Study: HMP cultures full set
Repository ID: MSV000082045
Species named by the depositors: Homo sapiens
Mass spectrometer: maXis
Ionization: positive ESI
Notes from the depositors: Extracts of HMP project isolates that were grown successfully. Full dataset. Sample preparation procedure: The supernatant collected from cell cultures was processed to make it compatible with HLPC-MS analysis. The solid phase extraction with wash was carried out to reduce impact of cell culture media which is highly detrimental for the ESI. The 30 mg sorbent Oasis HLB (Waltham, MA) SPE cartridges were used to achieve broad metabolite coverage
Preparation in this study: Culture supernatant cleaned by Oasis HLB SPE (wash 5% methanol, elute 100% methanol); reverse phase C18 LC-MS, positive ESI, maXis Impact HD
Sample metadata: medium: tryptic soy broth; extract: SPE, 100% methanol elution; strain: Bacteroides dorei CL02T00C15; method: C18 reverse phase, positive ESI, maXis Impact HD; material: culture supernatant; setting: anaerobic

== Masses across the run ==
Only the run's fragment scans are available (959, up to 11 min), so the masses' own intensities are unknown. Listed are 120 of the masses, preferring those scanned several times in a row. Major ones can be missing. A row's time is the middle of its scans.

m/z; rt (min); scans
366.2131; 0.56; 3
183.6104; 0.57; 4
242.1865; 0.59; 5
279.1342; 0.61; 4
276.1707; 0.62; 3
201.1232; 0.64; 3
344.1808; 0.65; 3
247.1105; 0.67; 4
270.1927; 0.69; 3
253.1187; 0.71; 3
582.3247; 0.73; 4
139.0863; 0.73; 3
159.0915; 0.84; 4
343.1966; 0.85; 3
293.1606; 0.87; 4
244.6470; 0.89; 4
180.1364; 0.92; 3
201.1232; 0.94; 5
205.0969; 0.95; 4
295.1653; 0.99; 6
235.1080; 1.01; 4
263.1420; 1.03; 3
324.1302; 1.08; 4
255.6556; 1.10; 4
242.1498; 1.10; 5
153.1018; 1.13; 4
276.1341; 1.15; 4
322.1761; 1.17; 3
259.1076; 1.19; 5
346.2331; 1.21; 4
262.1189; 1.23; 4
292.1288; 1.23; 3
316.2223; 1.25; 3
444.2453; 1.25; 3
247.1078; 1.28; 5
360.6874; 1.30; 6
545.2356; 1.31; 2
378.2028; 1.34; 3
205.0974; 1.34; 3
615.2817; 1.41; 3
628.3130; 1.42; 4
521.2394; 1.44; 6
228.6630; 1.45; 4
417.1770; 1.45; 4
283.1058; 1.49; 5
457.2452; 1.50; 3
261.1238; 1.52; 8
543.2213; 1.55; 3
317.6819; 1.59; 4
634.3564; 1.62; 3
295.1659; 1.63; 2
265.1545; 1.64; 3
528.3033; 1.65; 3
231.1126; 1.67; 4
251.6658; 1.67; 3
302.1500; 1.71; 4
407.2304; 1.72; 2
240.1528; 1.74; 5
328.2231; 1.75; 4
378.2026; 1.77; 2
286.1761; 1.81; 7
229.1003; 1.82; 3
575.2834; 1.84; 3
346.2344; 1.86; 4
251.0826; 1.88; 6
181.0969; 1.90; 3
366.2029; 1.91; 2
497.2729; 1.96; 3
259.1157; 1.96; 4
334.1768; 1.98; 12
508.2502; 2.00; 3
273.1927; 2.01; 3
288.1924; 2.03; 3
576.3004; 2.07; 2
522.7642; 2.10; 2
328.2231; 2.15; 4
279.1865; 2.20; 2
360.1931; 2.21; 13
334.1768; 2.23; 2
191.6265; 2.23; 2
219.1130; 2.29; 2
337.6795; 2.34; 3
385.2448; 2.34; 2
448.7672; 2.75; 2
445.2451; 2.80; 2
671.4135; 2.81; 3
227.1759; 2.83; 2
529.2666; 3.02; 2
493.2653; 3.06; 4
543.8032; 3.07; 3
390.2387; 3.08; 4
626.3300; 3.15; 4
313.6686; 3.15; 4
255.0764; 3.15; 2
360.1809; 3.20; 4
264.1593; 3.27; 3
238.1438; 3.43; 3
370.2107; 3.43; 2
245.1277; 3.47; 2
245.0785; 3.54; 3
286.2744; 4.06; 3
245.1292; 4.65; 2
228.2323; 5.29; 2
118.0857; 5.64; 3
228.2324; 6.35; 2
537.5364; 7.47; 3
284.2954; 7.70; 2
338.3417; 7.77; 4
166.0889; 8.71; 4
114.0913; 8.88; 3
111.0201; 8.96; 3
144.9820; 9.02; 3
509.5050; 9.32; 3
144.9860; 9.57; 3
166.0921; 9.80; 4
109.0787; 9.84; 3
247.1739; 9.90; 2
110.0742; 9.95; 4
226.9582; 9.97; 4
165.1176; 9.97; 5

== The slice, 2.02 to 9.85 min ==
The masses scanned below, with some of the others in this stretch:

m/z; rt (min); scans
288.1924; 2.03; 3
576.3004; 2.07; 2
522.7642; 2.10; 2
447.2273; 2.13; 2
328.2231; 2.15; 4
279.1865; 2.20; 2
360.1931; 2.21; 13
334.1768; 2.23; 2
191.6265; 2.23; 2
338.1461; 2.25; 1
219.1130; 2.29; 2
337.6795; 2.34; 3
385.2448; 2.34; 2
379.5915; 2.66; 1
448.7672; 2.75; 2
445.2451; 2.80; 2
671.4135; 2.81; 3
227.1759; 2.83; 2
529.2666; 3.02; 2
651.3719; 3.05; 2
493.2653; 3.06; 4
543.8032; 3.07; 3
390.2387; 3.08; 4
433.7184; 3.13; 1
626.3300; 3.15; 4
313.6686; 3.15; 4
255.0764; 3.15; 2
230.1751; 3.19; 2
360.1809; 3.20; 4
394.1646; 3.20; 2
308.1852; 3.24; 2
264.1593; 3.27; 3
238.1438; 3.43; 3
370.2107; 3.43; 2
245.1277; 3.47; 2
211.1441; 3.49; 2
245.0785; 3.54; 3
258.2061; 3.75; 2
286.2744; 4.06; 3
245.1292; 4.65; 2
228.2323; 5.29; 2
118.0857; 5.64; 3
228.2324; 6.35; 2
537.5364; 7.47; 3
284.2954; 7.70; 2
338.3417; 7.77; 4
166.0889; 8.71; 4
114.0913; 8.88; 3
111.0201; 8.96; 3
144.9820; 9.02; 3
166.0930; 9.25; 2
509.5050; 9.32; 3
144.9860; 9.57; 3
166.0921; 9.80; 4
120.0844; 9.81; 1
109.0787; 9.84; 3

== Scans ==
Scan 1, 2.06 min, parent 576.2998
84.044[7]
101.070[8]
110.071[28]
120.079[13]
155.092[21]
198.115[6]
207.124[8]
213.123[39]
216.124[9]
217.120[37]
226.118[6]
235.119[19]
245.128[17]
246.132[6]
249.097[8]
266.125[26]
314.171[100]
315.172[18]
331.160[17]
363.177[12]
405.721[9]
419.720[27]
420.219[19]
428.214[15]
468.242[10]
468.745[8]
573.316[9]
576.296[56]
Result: Likely formula C28H41N5O8 ([M+H]+, ion C28H42N5O8+). This scan alone may not settle the call.
Annotated peaks: m/z 84.044 C4H6NO+; m/z 101.070 C4H9N2O+; m/z 110.071 C5H8N3+; m/z 155.092 C6H11N4O+; m/z 207.124 C10H15N4O+; m/z 213.123 C10H17N2O3+; m/z 217.120 C12H15N3O+•; m/z 226.118 C10H16N3O3+; m/z 245.128 C14H17N2O2+; m/z 266.125 C11H16N5O3+; m/z 314.171 C14H24N3O5+; m/z 331.160 C13H23N4O6+; m/z 420.219 C17H32N4O8+•; m/z 468.242 C21H34N5O7+; m/z 576.296 C28H42N5O8+ precursor

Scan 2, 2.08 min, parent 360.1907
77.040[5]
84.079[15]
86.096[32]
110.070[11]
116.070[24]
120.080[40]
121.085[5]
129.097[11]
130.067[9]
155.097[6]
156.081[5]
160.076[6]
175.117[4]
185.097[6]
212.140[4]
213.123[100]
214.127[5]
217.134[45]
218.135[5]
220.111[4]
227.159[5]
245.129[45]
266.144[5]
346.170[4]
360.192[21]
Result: [M+H]+ of C19H25N3O4; a weak lead is Phe-Pro-Pro, NC(Cc1ccccc1)C(=O)N1CCCC1C(=O)N1CCCC1C(=O)O or something close to it. Likely class: Polypeptides.
Annotated peaks: m/z 86.096 C5H12N+; m/z 110.070 C5H8N3+; m/z 116.070 C5H10NO2+; m/z 156.081 C11H10N+; m/z 160.076 C10H10NO+; m/z 185.097 C13H13O+; m/z 213.123 C10H17N2O3+; m/z 217.134 C13H17N2O+; m/z 220.111 C16H14N+; m/z 245.129 C14H17N2O2+; m/z 360.192 C19H26N3O4+ precursor

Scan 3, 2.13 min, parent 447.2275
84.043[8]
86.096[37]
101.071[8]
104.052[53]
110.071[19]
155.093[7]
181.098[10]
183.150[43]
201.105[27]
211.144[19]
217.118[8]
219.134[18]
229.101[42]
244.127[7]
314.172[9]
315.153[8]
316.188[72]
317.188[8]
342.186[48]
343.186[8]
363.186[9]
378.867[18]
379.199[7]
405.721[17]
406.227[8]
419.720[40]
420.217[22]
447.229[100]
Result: Likely formula C19H34N4O6S ([M+H]+, ion C19H35N4O6S+).
Annotated peaks: m/z 84.043 C4H6NO+; m/z 86.096 C5H12N+; m/z 101.071 C4H9N2O+; m/z 104.052 C4H10NS+; m/z 110.071 C5H8N3+; m/z 155.093 C6H11N4O+; m/z 181.098 C9H13N2O2+; m/z 183.150 C10H19N2O+; m/z 201.105 C9H17N2OS+; m/z 211.144 C11H19N2O2+; m/z 217.118 C9H17N2O4+; m/z 219.134 C9H19N2O4+; m/z 317.188 C15H29N2O3S+; m/z 342.186 C16H28N3O3S+; m/z 343.186 C16H27N2O6+; m/z 363.186 C18H27N4O2S+; m/z 420.217 C18H34N3O6S+; m/z 447.229 C19H35N4O6S+ precursor

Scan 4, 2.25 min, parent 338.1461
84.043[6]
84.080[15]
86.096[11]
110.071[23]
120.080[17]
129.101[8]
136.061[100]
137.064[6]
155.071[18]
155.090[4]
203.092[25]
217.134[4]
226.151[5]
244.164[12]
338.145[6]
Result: Small ions: 86.096 C5H12N+, 84.080 C5H10N+.

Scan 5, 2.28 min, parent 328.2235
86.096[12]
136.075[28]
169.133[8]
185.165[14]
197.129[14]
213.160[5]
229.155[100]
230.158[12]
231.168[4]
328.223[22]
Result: Likely formula C16H29N3O4 ([M+H]+, ion C16H30N3O4+). Likely class: Carboxylic acids and derivatives.
Ranked candidates for C16H29N3O4 [M+H]+: Diprotin B, CC(C)CC(NC(=O)C1CCCN1C(=O)C(N)C(C)C)C(=O)O 0.44; CCC(C)C(NC(=O)C1CCCN1C(=O)C(N)C(C)C)C(=O)O 0.30; something else 0.26
Annotated peaks: m/z 86.096 C5H12N+; m/z 136.075 C8H10NO+; m/z 169.133 C9H17N2O+; m/z 185.165 C10H21N2O+; m/z 197.129 C10H17N2O2+; m/z 213.160 C11H21N2O2+; m/z 229.155 C11H21N2O3+; m/z 231.168 C11H23N2O3+; m/z 328.223 C16H30N3O4+ precursor

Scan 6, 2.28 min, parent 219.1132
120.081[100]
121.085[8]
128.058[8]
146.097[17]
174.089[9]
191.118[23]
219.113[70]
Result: Ion formula C12H15N2O2+; adduct and structure open.
Ranked candidates for C12H14N2O2 [M+H]+: Cyclo(L-Phe-Ala), CC1NC(=O)C(Cc2ccccc2)NC1=O 0.46; something else 0.54
Annotated peaks: m/z 146.097 C10H12N+; m/z 191.118 C11H15N2O+; m/z 219.113 C12H15N2O2+ precursor

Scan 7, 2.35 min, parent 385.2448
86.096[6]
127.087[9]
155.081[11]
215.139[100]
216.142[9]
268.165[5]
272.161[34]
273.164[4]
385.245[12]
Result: Likely formula C18H32N4O5 ([M+H]+, ion C18H33N4O5+). Likely class: Polypeptides.
Ranked candidates for C18H32N4O5 [M+H]+: CCC(C)C(N)C(=O)NCC(=O)N1CCCC1C(=O)NC(C(=O)O)C(C)C (in silico) 0.11; CC(C)CC(N)C(=O)NCC(=O)N1CCCC1C(=O)NC(C(=O)O)C(C)C (in silico) 0.11; something else 0.78
Annotated peaks: m/z 86.096 C5H12N+; m/z 127.087 C6H11N2O+; m/z 155.081 C7H11N2O2+; m/z 215.139 C10H19N2O3+; m/z 268.165 C13H22N3O3+; m/z 385.245 C18H33N4O5+ precursor

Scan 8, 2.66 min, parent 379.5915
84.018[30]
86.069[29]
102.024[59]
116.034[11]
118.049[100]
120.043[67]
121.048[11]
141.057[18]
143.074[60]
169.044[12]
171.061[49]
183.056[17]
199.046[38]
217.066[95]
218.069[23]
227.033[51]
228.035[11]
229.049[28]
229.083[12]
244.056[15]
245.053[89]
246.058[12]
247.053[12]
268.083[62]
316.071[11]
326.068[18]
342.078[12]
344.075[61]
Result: Small ions: 118.049 C4H8NO3+, 116.034 C4H6NO3+.

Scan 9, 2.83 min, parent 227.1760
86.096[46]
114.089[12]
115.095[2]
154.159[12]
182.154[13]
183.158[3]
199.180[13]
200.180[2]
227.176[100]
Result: Likely formula C12H22N2O2 ([M+H]+, ion C12H23N2O2+). Likely class: Carboxylic acids and derivatives.
Ranked candidates for C12H22N2O2 [M+H]+: Cyclo(L-leucyl-leucyl), CC(C)CC1NC(=O)C(CC(C)C)NC1=O 0.51; Cyclo-(Leu-Ile), CCC(C)C1N=C(O)C(CC(C)C)N=C1O 0.04; something else 0.45
Annotated peaks: m/z 86.096 C5H12N+; m/z 154.159 C10H20N+; m/z 182.154 C11H20NO+; m/z 199.180 C11H23N2O+; m/z 227.176 C12H23N2O2+ precursor

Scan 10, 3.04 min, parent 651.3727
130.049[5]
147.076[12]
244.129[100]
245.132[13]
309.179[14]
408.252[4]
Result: Likely formula C31H50N6O9 ([M+H]+, ion C31H51N6O9+).
Annotated peaks: m/z 130.049 C5H8NO3+; m/z 147.076 C5H11N2O3+; m/z 244.129 C10H18N3O4+; m/z 408.252 C26H34NO3+

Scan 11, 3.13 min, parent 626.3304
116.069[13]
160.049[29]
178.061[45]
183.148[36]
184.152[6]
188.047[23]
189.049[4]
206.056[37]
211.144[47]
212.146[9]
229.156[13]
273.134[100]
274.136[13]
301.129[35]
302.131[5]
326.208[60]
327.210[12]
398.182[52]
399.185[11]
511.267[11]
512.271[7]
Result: Likely formula C31H43N7O7 ([M+H]+, ion C31H44N7O7+). Likely class: Carboxylic acids and derivatives.
Annotated peaks: m/z 116.069 C5H10NO2+; m/z 160.049 C8H6N3O+; m/z 178.061 C8H8N3O2+; m/z 183.148 C10H19N2O+; m/z 188.047 C11H8O3+•; m/z 206.056 C9H8N3O3+; m/z 211.144 C11H19N2O2+; m/z 229.156 C14H19N3+•; m/z 398.182 C20H24N5O4+; m/z 512.271 C28H38N3O6+

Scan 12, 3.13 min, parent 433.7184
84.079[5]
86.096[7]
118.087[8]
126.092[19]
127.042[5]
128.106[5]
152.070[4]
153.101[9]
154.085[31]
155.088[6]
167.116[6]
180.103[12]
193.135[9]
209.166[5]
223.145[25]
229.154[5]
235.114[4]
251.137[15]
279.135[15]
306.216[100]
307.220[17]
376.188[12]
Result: Small ions: 126.092 C7H12NO+, 118.087 C5H12NO2+, 86.096 C5H12N+.

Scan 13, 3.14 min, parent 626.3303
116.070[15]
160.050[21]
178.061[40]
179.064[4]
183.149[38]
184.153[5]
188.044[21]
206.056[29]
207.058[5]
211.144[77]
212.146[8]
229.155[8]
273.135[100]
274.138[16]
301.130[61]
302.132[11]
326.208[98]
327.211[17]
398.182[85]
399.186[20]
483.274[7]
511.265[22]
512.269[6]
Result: Likely formula C31H43N7O7 ([M+H]+, ion C31H44N7O7+). Likely class: Carboxylic acids and derivatives.
Annotated peaks: m/z 116.070 C5H10NO2+; m/z 160.050 C8H6N3O+; m/z 178.061 C8H8N3O2+; m/z 183.149 C10H19N2O+; m/z 188.044 C9H6N3O2+; m/z 206.056 C9H8N3O3+; m/z 211.144 C11H19N2O2+; m/z 229.155 C11H21N2O3+; m/z 273.135 C14H17N4O2+; m/z 398.182 C20H24N5O4+

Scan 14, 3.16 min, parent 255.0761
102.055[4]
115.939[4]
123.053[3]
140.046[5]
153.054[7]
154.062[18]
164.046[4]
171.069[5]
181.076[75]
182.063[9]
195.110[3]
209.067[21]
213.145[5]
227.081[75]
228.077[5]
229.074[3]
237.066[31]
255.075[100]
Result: Likely formula C14H10N2O3 ([M+H]+, ion C14H11N2O3+).
Ranked candidates for C14H10N2O3 [M+H]+: 9H-Pyrido(3,4-b)indole-3-carboxylic acid, 1-acetyl-, CC(=O)c1nc(C(=O)O)cc2c1[nH]c1ccccc12 0.15; O=C(O)c1cc2c([nH]c3ccccc32)c(C=CO)n1 (in silico) 0.10; something else 0.75
Annotated peaks: m/z 181.076 C12H9N2+; m/z 227.081 C13H11N2O2+; m/z 237.066 C14H9N2O2+; m/z 255.075 C14H11N2O3+ precursor

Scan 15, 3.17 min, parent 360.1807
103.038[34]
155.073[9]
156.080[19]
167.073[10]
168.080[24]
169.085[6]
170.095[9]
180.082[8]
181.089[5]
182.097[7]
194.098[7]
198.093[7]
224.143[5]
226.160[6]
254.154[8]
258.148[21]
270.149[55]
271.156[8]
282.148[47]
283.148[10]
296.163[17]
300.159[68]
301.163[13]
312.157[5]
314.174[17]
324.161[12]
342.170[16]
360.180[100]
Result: Likely formula C20H25NO5 ([M+H]+, ion C20H26NO5+).
Annotated peaks: m/z 103.038 C4H7O3+; m/z 155.073 C11H9N+•; m/z 156.080 C11H10N+; m/z 167.073 C12H9N+•; m/z 168.080 C12H10N+; m/z 170.095 C12H12N+; m/z 182.097 C13H12N+; m/z 224.143 C16H18N+; m/z 226.160 C16H20N+; m/z 254.154 C17H20NO+; m/z 258.148 C16H20NO2+; m/z 270.149 C17H20NO2+; m/z 271.156 C17H21NO2+•; m/z 282.148 C18H20NO2+; m/z 296.163 C19H22NO2+; m/z 300.159 C18H22NO3+; m/z 312.157 C19H22NO3+; m/z 314.174 C19H24NO3+; m/z 342.170 C20H24NO4+

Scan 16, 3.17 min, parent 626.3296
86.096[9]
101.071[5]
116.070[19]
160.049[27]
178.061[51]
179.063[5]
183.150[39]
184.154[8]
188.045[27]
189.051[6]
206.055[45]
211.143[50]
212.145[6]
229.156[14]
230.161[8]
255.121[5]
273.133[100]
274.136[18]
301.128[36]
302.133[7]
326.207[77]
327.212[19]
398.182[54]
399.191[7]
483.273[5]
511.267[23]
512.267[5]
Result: Likely formula C31H43N7O7 ([M+H]+, ion C31H44N7O7+).
Annotated peaks: m/z 86.096 C5H12N+; m/z 101.071 C4H9N2O+; m/z 116.070 C5H10NO2+; m/z 178.061 C8H8N3O2+; m/z 183.150 C10H19N2O+; m/z 188.045 C9H6N3O2+; m/z 206.055 C9H8N3O3+; m/z 211.143 C11H19N2O2+; m/z 229.156 C14H19N3+•; m/z 230.161 C9H20N5O2+; m/z 398.182 C20H24N5O4+; m/z 399.191 C22H27N2O5+; m/z 512.267 C30H34N5O3+

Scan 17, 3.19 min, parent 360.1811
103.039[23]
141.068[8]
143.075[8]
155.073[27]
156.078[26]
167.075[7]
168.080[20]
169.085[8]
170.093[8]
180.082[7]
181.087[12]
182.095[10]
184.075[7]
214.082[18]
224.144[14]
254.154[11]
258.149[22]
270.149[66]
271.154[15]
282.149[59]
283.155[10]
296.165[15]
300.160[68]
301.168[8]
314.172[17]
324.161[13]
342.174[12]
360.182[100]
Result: Likely formula C20H25NO5 ([M+H]+, ion C20H26NO5+).
Annotated peaks: m/z 103.039 C4H7O3+; m/z 155.073 C11H9N+•; m/z 168.080 C12H10N+; m/z 181.087 C13H11N+•; m/z 182.095 C13H12N+; m/z 184.075 C12H10NO+; m/z 214.082 C10H14O5+•; m/z 224.144 C16H18N+; m/z 254.154 C17H20NO+; m/z 258.149 C16H20NO2+; m/z 270.149 C17H20NO2+; m/z 282.149 C18H20NO2+; m/z 296.165 C19H22NO2+; m/z 300.160 C18H22NO3+; m/z 301.168 C18H23NO3+•; m/z 314.172 C19H24NO3+; m/z 324.161 C20H22NO3+; m/z 360.182 C20H26NO5+ precursor

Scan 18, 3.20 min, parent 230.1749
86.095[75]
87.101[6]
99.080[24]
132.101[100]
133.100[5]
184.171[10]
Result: Likely formula C12H23NO3 ([M+H]+, ion C12H24NO3+). Likely class: Carboxylic acids and derivatives.
Annotated peaks: m/z 86.095 C5H12N+; m/z 99.080 C6H11O+; m/z 132.101 C6H14NO2+; m/z 133.100 C10H13+

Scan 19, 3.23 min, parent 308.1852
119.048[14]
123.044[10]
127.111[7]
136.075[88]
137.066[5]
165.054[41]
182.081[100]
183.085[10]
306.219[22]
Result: Level 3: C17H25NO4 | [M+H]+ | Tyr-C8:0 or isomer | OC(=O)C(Cc1ccc(O)cc1)NC(=O)CCCCCCC.
Annotated peaks: m/z 119.048 C8H7O+; m/z 123.044 C7H7O2+; m/z 127.111 C8H15O+; m/z 136.075 C8H10NO+; m/z 165.054 C9H9O3+; m/z 182.081 C9H12NO3+

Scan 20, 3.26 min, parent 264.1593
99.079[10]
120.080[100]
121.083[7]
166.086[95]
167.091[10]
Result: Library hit: Phe-C6:0; C15H21NO3; [M+H]+; CCCCCC(=O)NC(Cc1ccccc1)C(=O)O. Stereochemistry is not determined.
Annotated peaks: m/z 99.079 C6H11O+ from *C(=O)CCCCC; m/z 166.086 C9H12NO2+ from *NC(Cc1ccccc1)C(=O)O

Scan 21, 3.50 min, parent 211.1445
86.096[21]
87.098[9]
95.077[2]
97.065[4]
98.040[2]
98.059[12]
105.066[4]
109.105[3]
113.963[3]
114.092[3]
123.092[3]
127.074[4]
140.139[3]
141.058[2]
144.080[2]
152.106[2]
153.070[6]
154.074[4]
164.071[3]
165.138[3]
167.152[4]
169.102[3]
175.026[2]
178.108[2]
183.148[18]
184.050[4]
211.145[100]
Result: Ion formula C11H19N2O2+; adduct and structure open. Likely class: Carboxylic acids and derivatives.
Ranked candidates for C11H18N2O2 [M+H]+: Cyclo(proline-leucine), CC(C)CC1NC(=O)C2CCCN2C1=O 0.15; CCCCC1NC(=O)C2CCCN2C1=O 0.03; something else 0.82
Annotated peaks: m/z 86.096 C5H12N+; m/z 97.065 C6H9O+; m/z 98.059 C5H8NO+; m/z 105.066 C3H9N2O2+; m/z 114.092 C6H12NO+; m/z 123.092 C7H11N2+; m/z 127.074 C7H11O2+; m/z 144.080 C10H10N+; m/z 152.106 C9H14NO+; m/z 154.074 C7H10N2O2+•; m/z 165.138 C10H17N2+; m/z 167.152 C10H19N2+; m/z 183.148 C10H19N2O+; m/z 211.145 C11H19N2O2+ precursor

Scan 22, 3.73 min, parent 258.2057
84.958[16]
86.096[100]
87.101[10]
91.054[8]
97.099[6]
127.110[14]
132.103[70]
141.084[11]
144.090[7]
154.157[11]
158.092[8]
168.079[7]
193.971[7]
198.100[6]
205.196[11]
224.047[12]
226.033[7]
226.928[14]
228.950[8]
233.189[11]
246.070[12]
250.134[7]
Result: Likely formula C14H27NO3 ([M+H]+, ion C14H28NO3+). Likely class: Carboxylic acids and derivatives.
Ranked candidates for C14H27NO3 [M+H]+: Leu-C8:0, CCCCCCCC(=O)NC(CC(C)C)C(=O)O 0.18; something else 0.82
Annotated peaks: m/z 86.096 C5H12N+; m/z 91.054 C7H7+; m/z 132.103 C6H14NO2+

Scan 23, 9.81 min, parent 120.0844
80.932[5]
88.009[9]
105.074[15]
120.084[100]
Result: Best ion formula, uncertain: C5H14NS+.

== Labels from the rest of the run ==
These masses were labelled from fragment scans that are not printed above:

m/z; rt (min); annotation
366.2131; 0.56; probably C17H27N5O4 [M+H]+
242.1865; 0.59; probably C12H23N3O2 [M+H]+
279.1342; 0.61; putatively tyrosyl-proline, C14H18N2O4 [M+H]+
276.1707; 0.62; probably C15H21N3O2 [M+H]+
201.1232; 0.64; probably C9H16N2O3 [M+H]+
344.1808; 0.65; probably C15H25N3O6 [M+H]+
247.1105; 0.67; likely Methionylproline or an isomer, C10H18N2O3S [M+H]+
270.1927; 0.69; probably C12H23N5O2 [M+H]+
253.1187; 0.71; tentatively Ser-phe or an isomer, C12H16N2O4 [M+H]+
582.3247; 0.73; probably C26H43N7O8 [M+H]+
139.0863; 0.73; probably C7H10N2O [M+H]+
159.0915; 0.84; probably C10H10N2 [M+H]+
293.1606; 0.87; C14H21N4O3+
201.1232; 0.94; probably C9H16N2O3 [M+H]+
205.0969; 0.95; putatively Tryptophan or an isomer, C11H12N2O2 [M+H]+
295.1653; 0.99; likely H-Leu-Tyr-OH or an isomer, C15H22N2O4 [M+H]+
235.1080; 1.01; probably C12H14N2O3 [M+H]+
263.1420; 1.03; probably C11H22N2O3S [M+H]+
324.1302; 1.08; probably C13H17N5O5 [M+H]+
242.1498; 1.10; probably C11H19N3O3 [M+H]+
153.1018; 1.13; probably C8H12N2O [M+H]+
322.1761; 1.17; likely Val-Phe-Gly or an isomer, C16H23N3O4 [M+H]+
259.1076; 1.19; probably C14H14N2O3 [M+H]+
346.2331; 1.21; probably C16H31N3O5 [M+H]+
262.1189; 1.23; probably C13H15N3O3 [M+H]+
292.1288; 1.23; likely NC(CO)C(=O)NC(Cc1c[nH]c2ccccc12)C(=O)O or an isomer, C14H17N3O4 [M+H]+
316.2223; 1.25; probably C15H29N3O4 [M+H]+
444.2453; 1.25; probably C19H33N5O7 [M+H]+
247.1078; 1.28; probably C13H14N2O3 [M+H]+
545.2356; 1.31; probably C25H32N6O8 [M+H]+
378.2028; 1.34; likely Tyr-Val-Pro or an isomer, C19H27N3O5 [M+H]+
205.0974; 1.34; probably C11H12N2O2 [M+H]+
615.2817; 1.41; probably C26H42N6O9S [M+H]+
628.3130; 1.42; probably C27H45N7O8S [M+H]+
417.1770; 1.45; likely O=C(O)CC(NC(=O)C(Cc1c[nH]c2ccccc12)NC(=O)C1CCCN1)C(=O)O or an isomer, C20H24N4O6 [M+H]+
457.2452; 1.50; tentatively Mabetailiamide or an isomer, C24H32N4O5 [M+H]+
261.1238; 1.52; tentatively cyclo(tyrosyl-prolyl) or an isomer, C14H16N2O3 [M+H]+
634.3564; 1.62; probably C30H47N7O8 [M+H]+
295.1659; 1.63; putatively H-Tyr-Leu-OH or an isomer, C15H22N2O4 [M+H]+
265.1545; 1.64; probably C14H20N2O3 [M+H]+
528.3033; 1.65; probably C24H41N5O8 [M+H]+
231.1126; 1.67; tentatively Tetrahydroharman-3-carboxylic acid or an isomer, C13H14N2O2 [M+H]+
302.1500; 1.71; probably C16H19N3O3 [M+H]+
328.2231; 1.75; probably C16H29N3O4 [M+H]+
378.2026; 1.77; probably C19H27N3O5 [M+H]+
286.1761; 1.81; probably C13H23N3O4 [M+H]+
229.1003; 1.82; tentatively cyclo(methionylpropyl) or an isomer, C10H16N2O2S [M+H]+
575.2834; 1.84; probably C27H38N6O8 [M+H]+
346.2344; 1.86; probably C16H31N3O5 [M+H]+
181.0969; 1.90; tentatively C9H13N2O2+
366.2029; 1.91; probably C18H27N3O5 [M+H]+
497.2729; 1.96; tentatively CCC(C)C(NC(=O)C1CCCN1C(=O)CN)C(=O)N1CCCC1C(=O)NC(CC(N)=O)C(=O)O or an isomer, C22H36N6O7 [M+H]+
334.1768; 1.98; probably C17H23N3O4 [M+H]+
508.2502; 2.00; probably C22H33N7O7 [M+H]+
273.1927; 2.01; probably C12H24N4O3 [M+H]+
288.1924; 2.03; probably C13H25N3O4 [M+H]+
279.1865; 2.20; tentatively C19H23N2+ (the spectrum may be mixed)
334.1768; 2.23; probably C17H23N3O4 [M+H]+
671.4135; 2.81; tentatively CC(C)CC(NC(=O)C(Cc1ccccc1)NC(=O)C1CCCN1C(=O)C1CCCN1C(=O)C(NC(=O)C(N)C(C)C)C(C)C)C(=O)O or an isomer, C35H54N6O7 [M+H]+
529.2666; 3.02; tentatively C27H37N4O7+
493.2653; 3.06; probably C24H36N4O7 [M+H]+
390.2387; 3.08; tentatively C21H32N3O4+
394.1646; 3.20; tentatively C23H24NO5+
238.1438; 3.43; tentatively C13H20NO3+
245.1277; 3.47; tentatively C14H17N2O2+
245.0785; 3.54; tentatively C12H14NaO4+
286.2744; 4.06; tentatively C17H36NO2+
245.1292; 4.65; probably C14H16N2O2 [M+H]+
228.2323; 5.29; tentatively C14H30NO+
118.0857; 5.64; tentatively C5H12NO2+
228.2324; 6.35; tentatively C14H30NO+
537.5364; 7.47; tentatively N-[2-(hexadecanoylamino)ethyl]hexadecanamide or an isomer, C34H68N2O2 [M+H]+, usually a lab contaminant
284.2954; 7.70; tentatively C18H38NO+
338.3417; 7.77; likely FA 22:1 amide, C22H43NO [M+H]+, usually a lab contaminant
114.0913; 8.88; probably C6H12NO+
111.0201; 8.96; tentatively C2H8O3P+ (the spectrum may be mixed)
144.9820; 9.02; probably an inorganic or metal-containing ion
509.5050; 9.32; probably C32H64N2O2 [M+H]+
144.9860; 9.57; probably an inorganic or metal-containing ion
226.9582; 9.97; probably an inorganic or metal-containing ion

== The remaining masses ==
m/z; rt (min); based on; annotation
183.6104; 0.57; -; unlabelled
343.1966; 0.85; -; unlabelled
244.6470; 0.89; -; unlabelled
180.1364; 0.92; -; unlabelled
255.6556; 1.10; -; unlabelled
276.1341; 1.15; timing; probably [M+NH4]+ of the molecule that gives 259.1076 (C14H14N2O3)
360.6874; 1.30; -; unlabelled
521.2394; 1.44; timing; probably [2M+H]+ of the molecule that gives 261.1238 (tentatively cyclo(tyrosyl-prolyl) or an isomer)
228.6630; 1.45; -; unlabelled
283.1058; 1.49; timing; probably [M+Na]+ of the molecule that gives 261.1238 (tentatively cyclo(tyrosyl-prolyl) or an isomer)
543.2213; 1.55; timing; probably [2M+Na]+ of the molecule that gives 261.1238 (tentatively cyclo(tyrosyl-prolyl) or an isomer)
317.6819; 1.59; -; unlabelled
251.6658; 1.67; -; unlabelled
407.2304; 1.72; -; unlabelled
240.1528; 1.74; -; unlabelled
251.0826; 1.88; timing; probably [M+Na]+ of the molecule that gives 229.1003 (tentatively cyclo(methionylpropyl) or an isomer)
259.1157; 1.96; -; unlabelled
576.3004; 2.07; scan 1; probably C28H41N5O8 [M+H]+
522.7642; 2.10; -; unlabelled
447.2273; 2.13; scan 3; probably C19H34N4O6S [M+H]+
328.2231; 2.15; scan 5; probably C16H29N3O4 [M+H]+
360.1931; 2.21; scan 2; tentatively Phe-Pro-Pro or an isomer, C19H25N3O4 [M+H]+
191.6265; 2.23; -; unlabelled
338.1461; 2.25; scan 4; unlabelled
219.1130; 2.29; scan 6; C12H15N2O2+
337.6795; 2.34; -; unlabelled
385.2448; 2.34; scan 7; probably C18H32N4O5 [M+H]+
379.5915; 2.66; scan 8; unlabelled
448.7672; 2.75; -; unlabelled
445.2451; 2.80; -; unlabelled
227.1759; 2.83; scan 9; probably C12H22N2O2 [M+H]+
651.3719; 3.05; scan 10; probably C31H50N6O9 [M+H]+
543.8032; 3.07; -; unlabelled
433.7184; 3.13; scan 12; unlabelled
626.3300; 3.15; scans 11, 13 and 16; probably C31H43N7O7 [M+H]+
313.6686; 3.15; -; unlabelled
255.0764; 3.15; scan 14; probably C14H10N2O3 [M+H]+
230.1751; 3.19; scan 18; probably C12H23NO3 [M+H]+
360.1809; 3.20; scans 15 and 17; probably C20H25NO5 [M+H]+
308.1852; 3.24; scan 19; tentatively Tyr-C8:0 or an isomer, C17H25NO4 [M+H]+
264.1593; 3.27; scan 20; putatively Phe-C6:0, C15H21NO3 [M+H]+
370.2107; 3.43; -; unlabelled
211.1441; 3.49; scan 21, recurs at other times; C11H19N2O2+ (perhaps background, or a peak's tail)
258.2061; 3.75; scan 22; probably C14H27NO3 [M+H]+
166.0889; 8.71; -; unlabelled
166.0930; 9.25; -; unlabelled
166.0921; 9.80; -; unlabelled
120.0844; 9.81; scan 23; tentatively C5H14NS+
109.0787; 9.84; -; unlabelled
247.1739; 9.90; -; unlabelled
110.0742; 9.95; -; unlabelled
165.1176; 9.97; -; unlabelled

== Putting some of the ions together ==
- At 1.19 min, 2 masses probably come from one molecule, C14H14N2O3: 259.1076 [M+H]+ and 276.1341 [M+NH4]+.
- At 1.52 min, 4 masses probably come from one molecule, tentatively cyclo(tyrosyl-prolyl) or an isomer (C14H16N2O3): 261.1238 [M+H]+, 283.1058 [M+Na]+, 521.2394 [2M+H]+ and 543.2213 [2M+Na]+.
- At 1.82 min, 2 masses probably come from one molecule, tentatively cyclo(methionylpropyl) or an isomer (C10H16N2O2S): 229.1003 [M+H]+ and 251.0826 [M+Na]+.